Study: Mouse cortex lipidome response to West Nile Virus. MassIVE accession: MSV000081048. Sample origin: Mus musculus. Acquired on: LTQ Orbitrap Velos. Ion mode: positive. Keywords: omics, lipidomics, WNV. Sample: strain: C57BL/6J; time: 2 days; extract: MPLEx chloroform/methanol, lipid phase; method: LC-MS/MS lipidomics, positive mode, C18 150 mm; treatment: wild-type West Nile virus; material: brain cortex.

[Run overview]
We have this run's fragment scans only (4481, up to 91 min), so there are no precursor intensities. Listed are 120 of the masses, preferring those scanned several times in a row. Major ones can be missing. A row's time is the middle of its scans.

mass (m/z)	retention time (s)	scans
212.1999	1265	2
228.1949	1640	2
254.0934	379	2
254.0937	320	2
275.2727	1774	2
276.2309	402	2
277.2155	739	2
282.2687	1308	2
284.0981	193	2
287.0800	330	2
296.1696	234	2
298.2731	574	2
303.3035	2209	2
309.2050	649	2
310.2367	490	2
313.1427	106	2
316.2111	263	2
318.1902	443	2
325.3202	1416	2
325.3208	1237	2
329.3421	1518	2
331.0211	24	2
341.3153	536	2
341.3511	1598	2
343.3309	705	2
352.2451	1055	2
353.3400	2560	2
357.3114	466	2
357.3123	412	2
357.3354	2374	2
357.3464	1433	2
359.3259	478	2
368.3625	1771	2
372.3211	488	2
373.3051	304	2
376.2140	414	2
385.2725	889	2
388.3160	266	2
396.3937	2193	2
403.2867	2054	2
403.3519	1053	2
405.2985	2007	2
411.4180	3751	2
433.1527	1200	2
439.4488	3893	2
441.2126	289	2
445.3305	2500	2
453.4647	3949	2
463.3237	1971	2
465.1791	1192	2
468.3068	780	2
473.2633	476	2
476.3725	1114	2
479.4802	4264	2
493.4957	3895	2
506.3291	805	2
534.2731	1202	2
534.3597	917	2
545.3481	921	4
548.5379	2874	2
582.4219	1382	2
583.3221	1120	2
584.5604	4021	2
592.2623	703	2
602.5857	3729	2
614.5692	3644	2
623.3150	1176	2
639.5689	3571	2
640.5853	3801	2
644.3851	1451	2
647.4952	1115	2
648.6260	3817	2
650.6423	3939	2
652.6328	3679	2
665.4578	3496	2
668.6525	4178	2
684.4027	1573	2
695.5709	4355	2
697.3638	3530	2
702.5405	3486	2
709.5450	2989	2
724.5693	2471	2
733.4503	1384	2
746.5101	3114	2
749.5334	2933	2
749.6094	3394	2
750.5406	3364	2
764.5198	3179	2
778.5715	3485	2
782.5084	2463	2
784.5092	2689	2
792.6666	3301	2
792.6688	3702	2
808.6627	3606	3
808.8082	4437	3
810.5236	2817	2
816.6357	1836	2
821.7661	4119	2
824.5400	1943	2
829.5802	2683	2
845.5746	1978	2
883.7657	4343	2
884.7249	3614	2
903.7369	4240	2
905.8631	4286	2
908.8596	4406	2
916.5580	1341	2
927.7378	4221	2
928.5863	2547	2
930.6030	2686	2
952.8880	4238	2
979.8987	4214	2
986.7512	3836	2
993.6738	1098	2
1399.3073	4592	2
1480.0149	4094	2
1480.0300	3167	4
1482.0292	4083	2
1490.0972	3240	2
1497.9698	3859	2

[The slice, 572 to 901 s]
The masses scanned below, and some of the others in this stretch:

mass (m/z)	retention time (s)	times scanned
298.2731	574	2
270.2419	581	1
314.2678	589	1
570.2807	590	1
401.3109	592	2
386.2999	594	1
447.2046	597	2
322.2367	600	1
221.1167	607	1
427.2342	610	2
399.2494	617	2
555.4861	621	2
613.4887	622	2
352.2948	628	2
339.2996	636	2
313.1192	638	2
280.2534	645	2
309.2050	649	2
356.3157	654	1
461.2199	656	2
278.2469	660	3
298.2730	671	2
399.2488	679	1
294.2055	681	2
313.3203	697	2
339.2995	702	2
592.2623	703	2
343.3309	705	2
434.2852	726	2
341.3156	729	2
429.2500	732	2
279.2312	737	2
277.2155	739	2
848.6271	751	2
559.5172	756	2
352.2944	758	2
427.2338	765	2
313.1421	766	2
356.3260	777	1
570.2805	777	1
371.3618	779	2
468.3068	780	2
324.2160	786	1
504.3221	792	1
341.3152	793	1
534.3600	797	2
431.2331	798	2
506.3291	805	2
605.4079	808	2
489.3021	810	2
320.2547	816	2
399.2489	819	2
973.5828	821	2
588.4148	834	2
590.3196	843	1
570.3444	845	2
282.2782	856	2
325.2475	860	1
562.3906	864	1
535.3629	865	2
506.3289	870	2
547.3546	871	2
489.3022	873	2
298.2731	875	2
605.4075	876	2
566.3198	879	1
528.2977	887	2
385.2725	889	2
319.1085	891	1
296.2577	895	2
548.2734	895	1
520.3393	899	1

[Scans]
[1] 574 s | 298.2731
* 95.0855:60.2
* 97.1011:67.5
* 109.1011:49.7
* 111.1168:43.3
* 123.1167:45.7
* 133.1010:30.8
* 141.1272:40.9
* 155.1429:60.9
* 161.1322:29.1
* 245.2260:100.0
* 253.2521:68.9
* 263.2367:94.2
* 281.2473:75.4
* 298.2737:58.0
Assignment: Ion formula C18H36NO2+; adduct and structure open. Confidence 1.00.
Structure candidates for C18H35NO2 [M+H]+, most likely first:
CCCCCCCCCC(=O)CCCCCCCC(N)=O (in silico) 0.13
10-oxooctadecanamide, CCCCCCCCC(=O)CCCCCCCCC(N)=O 0.03
none of these 0.84
Peaks:
95.0855: C7H11+
97.1011: C7H13+
109.1011: C8H13+
111.1168: C8H15+
123.1167: C9H15+
133.1010: C10H13+
141.1272: C9H17O+
155.1429: C10H19O+
161.1322: C12H17+
245.2260: C18H29+ loss of 2 H2O + NH3
253.2521: C17H33O+ loss of CH3NO
263.2367: C18H31O+ loss of H2O + NH3
281.2473: C18H33O2+ loss of NH3
298.2737: precursor

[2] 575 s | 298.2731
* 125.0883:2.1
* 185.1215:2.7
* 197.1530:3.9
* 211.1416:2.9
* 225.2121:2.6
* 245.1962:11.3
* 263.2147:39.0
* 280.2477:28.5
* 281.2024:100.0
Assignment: Ion formula probably C18H36NO2+. This scan alone may not settle the call. Much of the strong signal is not assigned to this ion.

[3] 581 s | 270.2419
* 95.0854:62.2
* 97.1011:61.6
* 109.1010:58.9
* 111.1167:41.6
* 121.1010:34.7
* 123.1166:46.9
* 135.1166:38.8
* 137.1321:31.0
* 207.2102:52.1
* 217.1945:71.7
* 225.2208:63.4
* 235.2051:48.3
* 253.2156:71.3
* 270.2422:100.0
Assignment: Ion formula C16H32NO2+; adduct and structure open. Confidence 0.99.
Peaks:
95.0854: C7H11+
97.1011: C7H13+
109.1010: C8H13+
111.1167: C8H15+
121.1010: C9H13+
123.1166: C9H15+
135.1166: C10H15+
137.1321: C10H17+
207.2102: C15H27+ loss of CH5NO2
217.1945: C16H25+ loss of 2 H2O + NH3
225.2208: C15H29O+ loss of CH3NO
235.2051: C16H27O+ loss of H2O + NH3
253.2156: C16H29O2+ loss of NH3
270.2422: precursor

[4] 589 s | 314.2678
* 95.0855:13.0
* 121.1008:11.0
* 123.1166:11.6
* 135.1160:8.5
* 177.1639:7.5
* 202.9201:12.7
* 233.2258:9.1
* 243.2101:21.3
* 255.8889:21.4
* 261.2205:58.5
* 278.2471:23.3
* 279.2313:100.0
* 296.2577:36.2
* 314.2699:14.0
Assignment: Ion formula C18H36NO3+; adduct and structure open. Confidence 1.00.
Peaks:
95.0855: C7H11+
121.1008: C9H13+
123.1166: C9H15+
135.1160: C10H15+
233.2258: C17H29+
243.2101: C18H27+
261.2205: C18H29O+ loss of 2 H2O + NH3
278.2471: C18H32NO+ loss of 2 H2O
279.2313: C18H31O2+ loss of H2O + NH3
296.2577: C18H34NO2+ loss of H2O
314.2699: precursor

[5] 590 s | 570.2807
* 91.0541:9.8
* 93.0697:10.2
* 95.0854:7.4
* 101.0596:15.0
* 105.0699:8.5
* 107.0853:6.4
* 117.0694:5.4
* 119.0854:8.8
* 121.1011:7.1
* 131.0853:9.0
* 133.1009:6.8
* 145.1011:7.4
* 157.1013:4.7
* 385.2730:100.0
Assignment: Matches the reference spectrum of LPS 22:6: C28H44NO9P, ion [M+H]+. Double-bond position and branching are not determined.
Peaks:
91.0541: C7H7+
93.0697: C7H9+
95.0854: C7H11+
105.0699: C8H9+
107.0853: C8H11+
117.0694: C9H9+
119.0854: C9H11+
121.1011: C9H13+
131.0853: C10H11+
133.1009: C10H13+
145.1011: C11H13+
157.1013: C12H13+
385.2730: C25H37O3+

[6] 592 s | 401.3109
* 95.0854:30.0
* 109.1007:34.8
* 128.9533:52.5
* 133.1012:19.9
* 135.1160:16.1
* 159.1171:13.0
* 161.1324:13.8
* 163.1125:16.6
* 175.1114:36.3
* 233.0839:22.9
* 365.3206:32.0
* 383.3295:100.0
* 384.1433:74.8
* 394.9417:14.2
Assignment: Fragments with one fitting formula: 161.1324 C12H17+, 159.1171 C12H15+, 135.1160 C10H15+, 133.1012 C10H13+, 109.1007 C8H13+, 95.0854 C7H11+.

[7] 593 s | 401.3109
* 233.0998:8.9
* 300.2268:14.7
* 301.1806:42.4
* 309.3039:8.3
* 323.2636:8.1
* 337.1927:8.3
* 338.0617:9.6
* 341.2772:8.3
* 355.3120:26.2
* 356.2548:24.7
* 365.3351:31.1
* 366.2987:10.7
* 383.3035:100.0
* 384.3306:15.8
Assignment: Precursor loses HCl to 365.3351, C2H7N to 356.2548.

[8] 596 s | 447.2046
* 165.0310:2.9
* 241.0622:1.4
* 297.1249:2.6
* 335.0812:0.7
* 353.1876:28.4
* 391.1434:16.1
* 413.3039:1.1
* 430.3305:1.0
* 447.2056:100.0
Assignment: Candidate ion formulas, none certain: C21H37O6P2+, score 0.27. Precursor loses C4H8 to 391.1434.

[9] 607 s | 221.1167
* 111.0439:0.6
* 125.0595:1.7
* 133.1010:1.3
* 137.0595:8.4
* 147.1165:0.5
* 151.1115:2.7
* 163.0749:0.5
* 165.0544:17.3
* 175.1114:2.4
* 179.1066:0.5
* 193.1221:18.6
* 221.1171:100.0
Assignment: Ion formula C13H17O3+; adduct and structure open. Confidence 1.00.
Peaks:
125.0595: C7H9O2+ loss of C6H8O
133.1010: C10H13+ loss of C3H4O3
137.0595: C8H9O2+ loss of C5H8O
151.1115: C10H15O+ loss of C3H2O2
165.0544: C9H9O3+ loss of C4H8
175.1114: C12H15O+ loss of CH2O2
193.1221: C12H17O2+ loss of CO
221.1171: precursor

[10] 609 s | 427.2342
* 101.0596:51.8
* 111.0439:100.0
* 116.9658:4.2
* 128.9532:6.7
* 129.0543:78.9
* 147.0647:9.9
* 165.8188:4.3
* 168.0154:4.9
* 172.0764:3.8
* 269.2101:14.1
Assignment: Candidate ion formulas, none certain: C19H41O6P2+, score 0.14. Fragments with one fitting formula: 129.0543 C6H9O3+, 111.0439 C6H7O2+, 101.0596 C5H9O2+.

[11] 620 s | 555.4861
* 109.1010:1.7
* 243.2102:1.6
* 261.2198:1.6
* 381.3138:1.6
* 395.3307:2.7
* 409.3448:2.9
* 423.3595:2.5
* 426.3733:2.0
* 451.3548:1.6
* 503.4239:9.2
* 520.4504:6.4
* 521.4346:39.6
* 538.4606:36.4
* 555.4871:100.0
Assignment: Ion formula probably C36H63N2O2+. This scan alone may not settle the call.

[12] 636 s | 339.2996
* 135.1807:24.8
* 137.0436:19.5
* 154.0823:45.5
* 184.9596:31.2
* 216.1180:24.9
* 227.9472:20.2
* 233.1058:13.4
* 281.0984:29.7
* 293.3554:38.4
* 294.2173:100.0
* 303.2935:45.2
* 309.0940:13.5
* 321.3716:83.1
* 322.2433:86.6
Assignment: Ion formula C20H39N2O2+; adduct and structure open. This scan alone may not settle the call. Much of the strong signal is not assigned to this ion.

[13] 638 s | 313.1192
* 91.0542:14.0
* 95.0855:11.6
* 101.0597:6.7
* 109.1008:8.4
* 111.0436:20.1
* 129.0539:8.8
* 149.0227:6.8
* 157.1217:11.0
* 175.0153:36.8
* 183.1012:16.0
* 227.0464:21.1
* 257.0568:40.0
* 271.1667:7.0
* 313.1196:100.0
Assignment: Precursor loses C4H8 to 257.0568. Fragments with one fitting formula: 109.1008 C8H13+, 101.0597 C5H9O2+, 95.0855 C7H11+, 91.0542 C7H7+. Commonly read as 91.0542 (benzyl or tropylium), though other structures fit.

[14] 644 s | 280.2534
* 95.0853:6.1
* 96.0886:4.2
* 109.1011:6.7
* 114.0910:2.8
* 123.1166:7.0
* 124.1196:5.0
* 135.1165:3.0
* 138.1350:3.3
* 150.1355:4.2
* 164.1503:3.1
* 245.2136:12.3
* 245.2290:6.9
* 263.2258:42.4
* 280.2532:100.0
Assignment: No annotation.

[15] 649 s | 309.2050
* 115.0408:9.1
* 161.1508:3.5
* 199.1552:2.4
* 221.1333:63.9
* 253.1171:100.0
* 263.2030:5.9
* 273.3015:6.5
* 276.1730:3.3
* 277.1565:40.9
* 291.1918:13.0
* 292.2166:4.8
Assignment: Ion formula C18H29O4+; adduct and structure open. This scan alone may not settle the call. Much of the strong signal is not assigned to this ion.

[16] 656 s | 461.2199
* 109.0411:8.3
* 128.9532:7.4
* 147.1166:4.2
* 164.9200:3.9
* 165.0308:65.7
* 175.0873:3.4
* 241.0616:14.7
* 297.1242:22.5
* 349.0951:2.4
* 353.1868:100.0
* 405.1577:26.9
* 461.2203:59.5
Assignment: Candidate ion formulas, none certain: C22H39O6P2+, score 0.61. The first would be C22H38O6P2 as [M+H]+. Under C22H39O6P2+: assigned ions: 405.1577 C18H31O6P2+, 147.1166 C11H15+. Precursor loses C4H8 to 405.1577.

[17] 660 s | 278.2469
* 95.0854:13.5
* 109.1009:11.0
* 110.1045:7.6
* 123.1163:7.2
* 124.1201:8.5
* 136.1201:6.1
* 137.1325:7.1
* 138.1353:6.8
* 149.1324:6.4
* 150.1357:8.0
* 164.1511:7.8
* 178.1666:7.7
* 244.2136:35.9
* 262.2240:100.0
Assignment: Ion formula C18H32NO+; adduct and structure open. This scan alone may not settle the call. Much of the strong signal is not assigned to this ion.

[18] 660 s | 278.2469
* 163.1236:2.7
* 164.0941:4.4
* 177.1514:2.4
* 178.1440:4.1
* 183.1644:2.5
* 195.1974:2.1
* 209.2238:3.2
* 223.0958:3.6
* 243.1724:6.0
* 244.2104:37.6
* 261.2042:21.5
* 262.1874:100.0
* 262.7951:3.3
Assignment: Ion formula C18H32NO+; adduct and structure open. This scan alone may not settle the call. Much of the strong signal is not assigned to this ion.

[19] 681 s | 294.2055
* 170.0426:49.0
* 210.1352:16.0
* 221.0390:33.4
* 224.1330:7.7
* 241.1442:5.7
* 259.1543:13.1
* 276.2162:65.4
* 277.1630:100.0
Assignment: Ion formula probably C17H28NO3+. This scan alone may not settle the call. Much of the strong signal is not assigned to this ion.

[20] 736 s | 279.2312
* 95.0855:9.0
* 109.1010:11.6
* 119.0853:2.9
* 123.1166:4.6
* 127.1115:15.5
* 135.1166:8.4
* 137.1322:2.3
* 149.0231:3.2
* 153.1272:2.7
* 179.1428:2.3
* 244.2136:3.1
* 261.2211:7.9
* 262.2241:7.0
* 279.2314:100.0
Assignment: Ion formula C18H31O2+; adduct and structure open. Confidence 1.00. Class: Fatty Acyls.
Peaks:
95.0855: C7H11+
109.1010: C8H13+
119.0853: C9H11+
123.1166: C9H15+
127.1115: C8H15O+
135.1166: C10H15+
137.1322: C10H17+
153.1272: C10H17O+
179.1428: C12H19O+
261.2211: C18H29O+ loss of H2O
279.2314: precursor

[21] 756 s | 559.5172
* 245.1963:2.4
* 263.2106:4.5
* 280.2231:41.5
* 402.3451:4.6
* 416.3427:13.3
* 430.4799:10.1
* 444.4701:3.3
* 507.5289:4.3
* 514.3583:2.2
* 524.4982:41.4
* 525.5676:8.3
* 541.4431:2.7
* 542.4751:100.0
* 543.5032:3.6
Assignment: Ion formula probably C36H67N2O2+. This scan alone may not settle the call. Much of the strong signal is not assigned to this ion.

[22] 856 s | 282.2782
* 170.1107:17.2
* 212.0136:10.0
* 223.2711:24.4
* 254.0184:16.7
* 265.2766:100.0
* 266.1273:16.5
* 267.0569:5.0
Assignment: C18H36NO+; most likely C18H35NO as [M+H]+. No structure assigned. Confidence 0.70.

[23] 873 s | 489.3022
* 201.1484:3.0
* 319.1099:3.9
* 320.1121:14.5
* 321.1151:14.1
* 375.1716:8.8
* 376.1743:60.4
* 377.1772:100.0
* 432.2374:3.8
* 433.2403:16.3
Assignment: Ion formula probably C29H44O4P+. The selected precursor is its M+2 isotope peak.

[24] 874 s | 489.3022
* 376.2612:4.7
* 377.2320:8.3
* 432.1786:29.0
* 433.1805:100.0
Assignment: Ion formula probably C29H44O4P+. The selected precursor is its M+2 isotope peak.

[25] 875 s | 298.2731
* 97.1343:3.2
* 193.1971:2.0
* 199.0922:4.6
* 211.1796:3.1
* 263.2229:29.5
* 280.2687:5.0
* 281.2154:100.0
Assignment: Ion formula C18H36NO2+; adduct and structure open. This scan alone may not settle the call. Much of the strong signal is not assigned to this ion.

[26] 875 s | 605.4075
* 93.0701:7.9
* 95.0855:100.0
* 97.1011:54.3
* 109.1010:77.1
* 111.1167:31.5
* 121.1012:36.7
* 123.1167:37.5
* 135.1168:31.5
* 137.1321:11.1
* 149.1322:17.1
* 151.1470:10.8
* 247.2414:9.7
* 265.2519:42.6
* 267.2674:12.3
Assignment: Candidate ion formulas, none certain: C32H61O8S+, score 0.13. Fragments with one fitting formula: 149.1322 C11H17+, 137.1321 C10H17+, 135.1168 C10H15+, 123.1167 C9H15+, 121.1012 C9H13+, 111.1167 C8H15+, 109.1010 C8H13+, 97.1011 C7H13+, 95.0855 C7H11+, 93.0701 C7H9+.

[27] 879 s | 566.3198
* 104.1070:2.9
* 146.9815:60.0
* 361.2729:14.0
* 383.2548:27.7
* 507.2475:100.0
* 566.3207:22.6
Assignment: Likely the lipid LPC 20:4 (C28H50NO7P, [M+Na]+). Confidence 0.89.
Peaks:
146.9815: C2H5NaO4P+
361.2729: C23H37O3+
507.2475: C25H41NaO7P+ loss of C3H9N
566.3207: precursor

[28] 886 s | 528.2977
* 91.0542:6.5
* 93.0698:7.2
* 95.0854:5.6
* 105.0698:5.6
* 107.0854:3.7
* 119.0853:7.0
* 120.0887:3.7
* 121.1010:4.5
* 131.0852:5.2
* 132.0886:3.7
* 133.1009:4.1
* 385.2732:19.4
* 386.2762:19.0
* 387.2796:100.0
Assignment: Precursor loses C2H8NO4P to 387.2796. Fragments with one fitting formula: 131.0852 C10H11+, 119.0853 C9H11+, 105.0698 C8H9+, 95.0854 C7H11+, 93.0698 C7H9+, 91.0542 C7H7+.

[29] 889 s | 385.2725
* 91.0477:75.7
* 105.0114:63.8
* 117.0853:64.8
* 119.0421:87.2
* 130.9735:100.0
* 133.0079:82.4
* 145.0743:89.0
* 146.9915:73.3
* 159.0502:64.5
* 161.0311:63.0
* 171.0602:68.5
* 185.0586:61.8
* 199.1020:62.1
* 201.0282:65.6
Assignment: Ion formula probably C25H37O3+. Much of the strong signal is not assigned to this ion.

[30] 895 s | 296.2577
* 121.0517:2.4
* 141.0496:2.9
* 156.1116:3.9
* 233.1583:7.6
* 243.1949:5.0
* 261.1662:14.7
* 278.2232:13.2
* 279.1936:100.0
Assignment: Ion formula C18H34NO2+; adduct and structure open. This scan alone may not settle the call. Much of the strong signal is not assigned to this ion.

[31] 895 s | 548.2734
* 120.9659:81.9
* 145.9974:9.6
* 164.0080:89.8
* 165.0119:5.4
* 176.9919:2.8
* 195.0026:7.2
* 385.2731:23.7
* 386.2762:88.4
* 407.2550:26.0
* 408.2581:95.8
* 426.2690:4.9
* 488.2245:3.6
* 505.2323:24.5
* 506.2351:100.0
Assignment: Ion formula C27H44NNaO7P+; adduct and structure open.

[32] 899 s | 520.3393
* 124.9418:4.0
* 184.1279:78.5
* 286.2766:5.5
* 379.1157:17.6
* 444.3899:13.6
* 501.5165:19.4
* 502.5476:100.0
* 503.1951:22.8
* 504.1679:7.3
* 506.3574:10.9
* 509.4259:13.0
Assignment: Ion formula probably C26H51NO7P+. This scan alone may not settle the call. Much of the strong signal is not assigned to this ion.

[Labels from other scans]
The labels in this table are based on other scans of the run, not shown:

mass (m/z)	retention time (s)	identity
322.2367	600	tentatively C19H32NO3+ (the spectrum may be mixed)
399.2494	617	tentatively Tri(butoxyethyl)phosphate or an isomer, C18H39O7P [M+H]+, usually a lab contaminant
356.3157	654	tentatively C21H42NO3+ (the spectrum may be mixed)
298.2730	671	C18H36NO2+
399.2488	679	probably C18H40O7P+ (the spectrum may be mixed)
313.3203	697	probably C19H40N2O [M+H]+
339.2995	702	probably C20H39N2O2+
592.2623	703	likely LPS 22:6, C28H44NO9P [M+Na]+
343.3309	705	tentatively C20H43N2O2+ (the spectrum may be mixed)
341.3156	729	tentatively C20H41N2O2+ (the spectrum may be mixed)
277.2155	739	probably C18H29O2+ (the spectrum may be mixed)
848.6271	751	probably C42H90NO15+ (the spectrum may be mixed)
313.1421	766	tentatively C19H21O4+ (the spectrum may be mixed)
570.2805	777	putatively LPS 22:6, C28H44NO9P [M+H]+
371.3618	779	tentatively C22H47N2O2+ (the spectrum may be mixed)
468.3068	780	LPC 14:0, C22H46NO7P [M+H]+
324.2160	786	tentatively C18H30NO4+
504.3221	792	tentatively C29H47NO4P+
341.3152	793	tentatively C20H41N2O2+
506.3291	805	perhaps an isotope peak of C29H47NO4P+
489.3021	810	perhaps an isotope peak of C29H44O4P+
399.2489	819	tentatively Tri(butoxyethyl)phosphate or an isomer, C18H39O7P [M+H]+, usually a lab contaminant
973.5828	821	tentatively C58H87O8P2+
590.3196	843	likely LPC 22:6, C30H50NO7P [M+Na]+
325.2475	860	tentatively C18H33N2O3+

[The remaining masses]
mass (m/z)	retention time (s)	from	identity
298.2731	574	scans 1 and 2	C18H36NO2+
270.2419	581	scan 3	C16H32NO2+
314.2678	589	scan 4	C18H36NO3+
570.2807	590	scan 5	putatively LPS 22:6, C28H44NO9P [M+H]+
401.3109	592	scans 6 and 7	no label
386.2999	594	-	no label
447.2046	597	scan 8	no label
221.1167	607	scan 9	C13H17O3+
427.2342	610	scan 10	no label
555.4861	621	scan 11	tentatively C36H63N2O2+
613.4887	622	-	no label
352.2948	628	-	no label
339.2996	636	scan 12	probably C20H39N2O2+ (the spectrum may be mixed)
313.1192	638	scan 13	no label
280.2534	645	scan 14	no label
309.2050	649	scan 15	probably C18H29O4+ (the spectrum may be mixed)
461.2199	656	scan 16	no label
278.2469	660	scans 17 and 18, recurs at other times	probably C18H32NO+ (the spectrum may be mixed) (perhaps background, or a peak's tail)
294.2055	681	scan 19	tentatively C17H28NO3+ (the spectrum may be mixed)
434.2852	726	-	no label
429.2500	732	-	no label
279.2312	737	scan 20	C18H31O2+
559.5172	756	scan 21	tentatively C36H67N2O2+ (the spectrum may be mixed)
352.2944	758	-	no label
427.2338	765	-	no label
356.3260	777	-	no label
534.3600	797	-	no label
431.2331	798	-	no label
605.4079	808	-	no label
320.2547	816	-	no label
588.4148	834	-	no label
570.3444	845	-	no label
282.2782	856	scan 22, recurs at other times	probably C18H35NO [M+H]+ (perhaps background, or a peak's tail)
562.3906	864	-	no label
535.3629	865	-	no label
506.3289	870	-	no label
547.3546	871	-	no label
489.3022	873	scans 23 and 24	perhaps an isotope peak of C29H44O4P+
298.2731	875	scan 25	probably C18H36NO2+ (the spectrum may be mixed)
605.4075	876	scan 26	no label
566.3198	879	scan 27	likely LPC 20:4, C28H50NO7P [M+Na]+
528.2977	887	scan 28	no label
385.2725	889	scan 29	tentatively C25H37O3+ (the spectrum may be mixed)
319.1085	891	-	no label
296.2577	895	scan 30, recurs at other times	probably C18H34NO2+ (the spectrum may be mixed) (perhaps background, or a peak's tail)
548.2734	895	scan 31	probably C27H44NNaO7P+
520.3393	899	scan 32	tentatively C26H51NO7P+ (the spectrum may be mixed)